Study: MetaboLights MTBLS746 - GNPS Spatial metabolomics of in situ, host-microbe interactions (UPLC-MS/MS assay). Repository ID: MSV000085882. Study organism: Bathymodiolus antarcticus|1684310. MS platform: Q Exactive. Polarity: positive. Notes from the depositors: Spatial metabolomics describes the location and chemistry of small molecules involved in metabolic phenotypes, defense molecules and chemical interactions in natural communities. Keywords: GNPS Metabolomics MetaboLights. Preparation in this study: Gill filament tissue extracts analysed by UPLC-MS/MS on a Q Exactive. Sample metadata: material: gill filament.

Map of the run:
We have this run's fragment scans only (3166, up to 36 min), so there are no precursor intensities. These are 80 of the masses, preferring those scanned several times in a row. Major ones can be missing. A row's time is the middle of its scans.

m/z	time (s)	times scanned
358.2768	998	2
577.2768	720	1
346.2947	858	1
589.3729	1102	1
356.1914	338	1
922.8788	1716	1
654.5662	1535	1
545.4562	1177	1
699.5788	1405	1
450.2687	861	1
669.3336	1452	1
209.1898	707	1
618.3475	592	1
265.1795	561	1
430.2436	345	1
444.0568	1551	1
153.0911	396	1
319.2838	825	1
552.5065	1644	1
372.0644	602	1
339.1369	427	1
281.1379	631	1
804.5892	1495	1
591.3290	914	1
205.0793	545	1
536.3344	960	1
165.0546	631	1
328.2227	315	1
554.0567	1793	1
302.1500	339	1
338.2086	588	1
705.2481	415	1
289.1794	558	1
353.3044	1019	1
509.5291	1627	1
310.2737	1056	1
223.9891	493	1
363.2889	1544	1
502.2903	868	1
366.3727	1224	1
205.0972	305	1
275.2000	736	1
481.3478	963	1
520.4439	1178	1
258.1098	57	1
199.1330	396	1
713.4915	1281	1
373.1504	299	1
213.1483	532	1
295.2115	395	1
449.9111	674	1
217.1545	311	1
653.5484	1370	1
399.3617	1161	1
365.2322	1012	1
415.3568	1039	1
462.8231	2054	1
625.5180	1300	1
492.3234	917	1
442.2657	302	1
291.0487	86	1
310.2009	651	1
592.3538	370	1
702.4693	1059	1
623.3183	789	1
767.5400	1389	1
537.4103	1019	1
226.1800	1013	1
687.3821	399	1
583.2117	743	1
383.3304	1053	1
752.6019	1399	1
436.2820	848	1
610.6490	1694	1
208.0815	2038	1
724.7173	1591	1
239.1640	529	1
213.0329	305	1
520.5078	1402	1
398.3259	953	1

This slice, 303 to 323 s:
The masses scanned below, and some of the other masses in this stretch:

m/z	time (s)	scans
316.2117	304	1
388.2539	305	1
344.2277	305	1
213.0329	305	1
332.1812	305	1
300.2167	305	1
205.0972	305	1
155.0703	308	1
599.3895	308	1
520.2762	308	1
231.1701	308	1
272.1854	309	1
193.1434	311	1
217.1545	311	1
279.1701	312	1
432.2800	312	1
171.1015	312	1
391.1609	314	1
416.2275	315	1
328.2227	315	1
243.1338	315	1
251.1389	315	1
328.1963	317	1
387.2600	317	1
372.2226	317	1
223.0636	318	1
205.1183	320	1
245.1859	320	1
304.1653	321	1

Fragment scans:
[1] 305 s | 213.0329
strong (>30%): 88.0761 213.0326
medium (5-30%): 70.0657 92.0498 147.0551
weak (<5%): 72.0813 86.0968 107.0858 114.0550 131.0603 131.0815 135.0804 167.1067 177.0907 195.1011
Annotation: Tentative composition C8H9N2O3S+. This spectrum alone may not be enough to confirm it.

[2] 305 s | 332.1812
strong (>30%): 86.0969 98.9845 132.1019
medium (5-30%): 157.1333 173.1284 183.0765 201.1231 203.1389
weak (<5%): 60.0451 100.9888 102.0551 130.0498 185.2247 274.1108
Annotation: Neutral losses: C5H7NO3 to 203.1389. By mass alone: 173.1284 C8H17N2O2+, 132.1019 C6H14NO2+, 86.0969 C5H12N+.

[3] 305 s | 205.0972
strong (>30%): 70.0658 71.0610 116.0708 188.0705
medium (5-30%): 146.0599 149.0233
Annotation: Peaks explained: 188.0705 C11H10NO2+, 146.0599 C9H8NO+, 116.0708 C5H10NO2+, 71.0610 C3H7N2+, 70.0658 C4H8N+. [M+H]+ of C11H12N2O2; a weak lead is Tryptophan, NC(Cc1c[nH]c2ccccc12)C(=O)O or something close to it.
Chance of each structure for C11H12N2O2 [M+H]+: Tryptophan, NC(Cc1c[nH]c2ccccc12)C(=O)O, p=0.26; 2-(1H-indol-3-ylmethylamino)acetic acid, O=C(O)CNCc1c[nH]c2ccccc12, p=0.04; something else, p=0.70

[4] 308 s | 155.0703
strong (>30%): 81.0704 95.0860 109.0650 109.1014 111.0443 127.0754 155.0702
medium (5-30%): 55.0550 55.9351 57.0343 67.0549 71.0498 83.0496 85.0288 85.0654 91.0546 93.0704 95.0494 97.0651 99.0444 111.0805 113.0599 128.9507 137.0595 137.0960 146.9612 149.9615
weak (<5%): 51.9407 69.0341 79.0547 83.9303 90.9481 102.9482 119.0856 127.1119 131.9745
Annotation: Fragment formulas: 127.0754 C7H11O2+, 111.0443 C6H7O2+, 109.0650 C7H9O+, 81.0704 C6H9+. The ion is C8H11O3+.

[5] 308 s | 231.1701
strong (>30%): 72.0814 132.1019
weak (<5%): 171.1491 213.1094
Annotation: Assigned product ions: 171.1491 C9H19N2O+, 132.1019 C6H14NO2+, 72.0814 C4H10N+. C11H23N2O3+; most likely C11H22N2O3 as [M+H]+. No structure assigned. Likely class: Carboxylic acids and derivatives.
Chance of each structure for C11H22N2O3 [M+H]+: Valylleucine, CC(C)CC(NC(=O)C(N)C(C)C)C(=O)O, p=0.08; ValylIsoleucine, CCC(C)C(NC(=O)C(N)C(C)C)C(=O)O, p=0.05; something else, p=0.87

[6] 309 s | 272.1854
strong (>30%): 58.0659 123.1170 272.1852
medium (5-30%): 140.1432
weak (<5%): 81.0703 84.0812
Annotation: Peaks explained: 123.1170 C9H15+, 58.0659 C3H8N+. C14H26NO4+; most likely C14H25NO4 as [M+H]+. No structure assigned. Likely class: Fatty Acyls.
Chance of each structure for C14H25NO4 [M+H]+: COC(=O)CCC(=O)OC1CC(C)(C)NC(C)(C)C1, p=0.25; CC1(C)CC(OC(=O)CCCC(=O)O)CC(C)(C)N1, p=0.23; CC(CC(=O)OC1CC(C)(C)NC(C)(C)C1)C(=O)O, p=0.04; something else, p=0.48

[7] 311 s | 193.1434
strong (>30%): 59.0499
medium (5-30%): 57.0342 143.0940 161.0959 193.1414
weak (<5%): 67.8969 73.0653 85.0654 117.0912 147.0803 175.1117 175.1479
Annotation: Assigned ions: 59.0499 C3H7O+, 57.0342 C3H5O+. C9H21O4+; most likely C9H20O4 as [M+H]+. No structure assigned.
Chance of each structure for C9H20O4 [M+H]+: 2-[2-(2-hydroxypropoxy)propoxy]propan-1-ol, CC(O)COC(C)COC(C)CO, p=0.17; 3-[3-(3-hydroxypropoxy)propoxy]propan-1-ol, OCCCOCCCOCCCO, p=0.07; something else, p=0.76

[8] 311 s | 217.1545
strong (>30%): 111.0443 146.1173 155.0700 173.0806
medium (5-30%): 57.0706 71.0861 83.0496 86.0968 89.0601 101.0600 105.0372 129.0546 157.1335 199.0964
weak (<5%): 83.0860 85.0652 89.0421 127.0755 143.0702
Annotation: Tentative composition C10H21N2O3+. This spectrum alone may not be enough to confirm it.

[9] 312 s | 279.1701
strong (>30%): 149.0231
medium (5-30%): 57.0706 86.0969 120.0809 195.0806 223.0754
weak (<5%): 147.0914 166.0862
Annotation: Fragment formulas: 149.0231 C8H5O3+, 120.0809 C8H10N+, 86.0969 C5H12N+. C15H23N2O3+; most likely C15H22N2O3 as [M+H]+. No structure assigned. Likely class: Carboxylic acids and derivatives.
Chance of each structure for C15H22N2O3 [M+H]+: H-Leu-Phe-OH, CC(C)CC(N)C(=O)NC(Cc1ccccc1)C(=O)O, p=0.12; H-Phe-Leu-OH, CC(C)CC(NC(=O)C(N)Cc1ccccc1)C(=O)O, p=0.06; H-Ile-Phe, CCC(C)C(N)C(=O)NC(Cc1ccccc1)C(=O)O, p=0.05; Phenylalanylisoleucine, CCC(C)C(NC(=O)C(N)Cc1ccccc1)C(=O)O, p=0.03; something else, p=0.74

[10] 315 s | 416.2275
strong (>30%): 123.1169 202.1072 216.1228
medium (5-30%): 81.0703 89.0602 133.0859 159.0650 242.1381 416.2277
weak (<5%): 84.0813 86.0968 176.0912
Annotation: Assigned ions: 216.1228 C10H18NO4+, 202.1072 C9H16NO4+. C20H34NO8+; most likely C20H33NO8 as [M+H]+. No structure assigned.

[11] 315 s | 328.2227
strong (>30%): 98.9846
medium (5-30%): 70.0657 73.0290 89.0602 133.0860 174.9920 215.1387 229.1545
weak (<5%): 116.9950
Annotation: Peaks explained: 229.1545 C11H21N2O3+, 73.0290 C3H5O2+. C16H30N3O4+; most likely C16H29N3O4 as [M+H]+. No structure assigned. Much of the strong signal is not assigned to this ion.

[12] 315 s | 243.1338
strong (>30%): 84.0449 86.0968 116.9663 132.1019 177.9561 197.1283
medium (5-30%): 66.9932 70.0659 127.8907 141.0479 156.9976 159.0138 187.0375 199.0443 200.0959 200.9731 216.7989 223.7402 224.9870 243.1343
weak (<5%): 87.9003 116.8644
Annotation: Peaks explained: 132.1019 C6H14NO2+, 86.0968 C5H12N+. C11H19N2O4+; most likely C11H18N2O4 as [M+H]+. No structure assigned. Likely class: Carboxylic acids and derivatives.
Chance of each structure for C11H18N2O4 [M+H]+: Pyroglutamylleucine, CC(C)CC(NC(=O)C1CCC(=O)N1)C(=O)O, p=0.29; PyroglutamylIsoleucine, CCC(C)C(NC(=O)C1CCC(=O)N1)C(=O)O, p=0.07; CC=C(NC=O)C(=O)NC(CC(C)C)C(=O)O (in silico), p=0.03; something else, p=0.61

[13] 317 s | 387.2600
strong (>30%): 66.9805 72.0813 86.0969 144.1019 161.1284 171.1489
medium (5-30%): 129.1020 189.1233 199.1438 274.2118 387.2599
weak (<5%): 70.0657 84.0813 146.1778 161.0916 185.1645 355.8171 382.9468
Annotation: Fragment formulas: 171.1489 C9H19N2O+, 161.1284 C7H17N2O2+, 86.0969 C5H12N+. C18H35N4O5+; most likely C18H34N4O5 as [M+H]+. No structure assigned.
Chance of each structure for C18H34N4O5 [M+H]+: COC(=O)C(CCCCN)NC(=O)C(CC(C)C)NC(=O)C(C)NC(C)=O (in silico), p=0.10; something else, p=0.90

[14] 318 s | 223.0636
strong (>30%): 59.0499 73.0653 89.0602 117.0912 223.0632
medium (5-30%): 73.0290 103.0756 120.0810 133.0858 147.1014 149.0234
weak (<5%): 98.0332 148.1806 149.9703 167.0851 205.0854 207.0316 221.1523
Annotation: By mass alone: 117.0912 C6H13O2+, 103.0756 C5H11O2+, 89.0602 C4H9O2+, 73.0653 C4H9O+, 73.0290 C3H5O2+.

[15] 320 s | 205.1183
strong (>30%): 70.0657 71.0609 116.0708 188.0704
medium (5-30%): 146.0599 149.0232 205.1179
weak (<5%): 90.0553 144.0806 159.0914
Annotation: Fragment formulas: 116.0708 C5H10NO2+, 71.0609 C3H7N2+, 70.0657 C4H8N+. C8H17N2O4+; most likely C8H16N2O4 as [M+H]+. No structure assigned. Likely class: Carboxylic acids and derivatives.

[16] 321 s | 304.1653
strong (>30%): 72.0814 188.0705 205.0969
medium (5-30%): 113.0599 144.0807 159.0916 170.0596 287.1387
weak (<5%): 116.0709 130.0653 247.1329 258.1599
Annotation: Assigned product ions: 205.0969 C11H13N2O2+, 188.0705 C11H10NO2+, 159.0916 C10H11N2+, 72.0814 C4H10N+. Likely Val-trp, CC(C)C(N)C(=O)NC(Cc1c[nH]c2ccccc12)C(=O)O or a close isomer (C16H21N3O3, [M+H]+). Likely class: Carboxylic acids and derivatives.

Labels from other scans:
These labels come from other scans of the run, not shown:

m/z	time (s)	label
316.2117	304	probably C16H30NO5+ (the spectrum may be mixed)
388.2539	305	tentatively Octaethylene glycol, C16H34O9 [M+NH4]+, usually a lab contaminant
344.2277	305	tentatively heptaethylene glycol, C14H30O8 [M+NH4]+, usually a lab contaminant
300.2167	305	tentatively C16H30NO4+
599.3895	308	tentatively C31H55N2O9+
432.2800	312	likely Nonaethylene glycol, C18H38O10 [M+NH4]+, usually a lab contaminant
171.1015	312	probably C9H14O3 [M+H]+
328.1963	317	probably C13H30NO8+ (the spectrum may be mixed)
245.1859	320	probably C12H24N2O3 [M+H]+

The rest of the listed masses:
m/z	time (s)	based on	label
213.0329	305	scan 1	tentatively C8H9N2O3S+
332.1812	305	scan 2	unlabelled
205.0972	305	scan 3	tentatively Tryptophan or an isomer, C11H12N2O2 [M+H]+
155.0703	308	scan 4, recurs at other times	C8H11O3+ (perhaps background, or a peak's tail)
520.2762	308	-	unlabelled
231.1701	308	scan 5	probably C11H22N2O3 [M+H]+
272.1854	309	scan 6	probably C14H25NO4 [M+H]+
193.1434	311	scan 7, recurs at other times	probably C9H20O4 [M+H]+ (perhaps background, or a peak's tail)
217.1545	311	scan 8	tentatively C10H21N2O3+
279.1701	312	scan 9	probably C15H22N2O3 [M+H]+
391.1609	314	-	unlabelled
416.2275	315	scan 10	probably C20H33NO8 [M+H]+
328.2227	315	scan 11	probably C16H29N3O4 [M+H]+ (the spectrum may be mixed)
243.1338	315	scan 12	probably C11H18N2O4 [M+H]+
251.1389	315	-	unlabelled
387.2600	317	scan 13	probably C18H34N4O5 [M+H]+
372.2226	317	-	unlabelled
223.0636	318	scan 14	unlabelled
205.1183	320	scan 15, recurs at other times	probably C8H16N2O4 [M+H]+ (perhaps background, or a peak's tail)
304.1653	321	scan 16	likely Val-trp or an isomer, C16H21N3O3 [M+H]+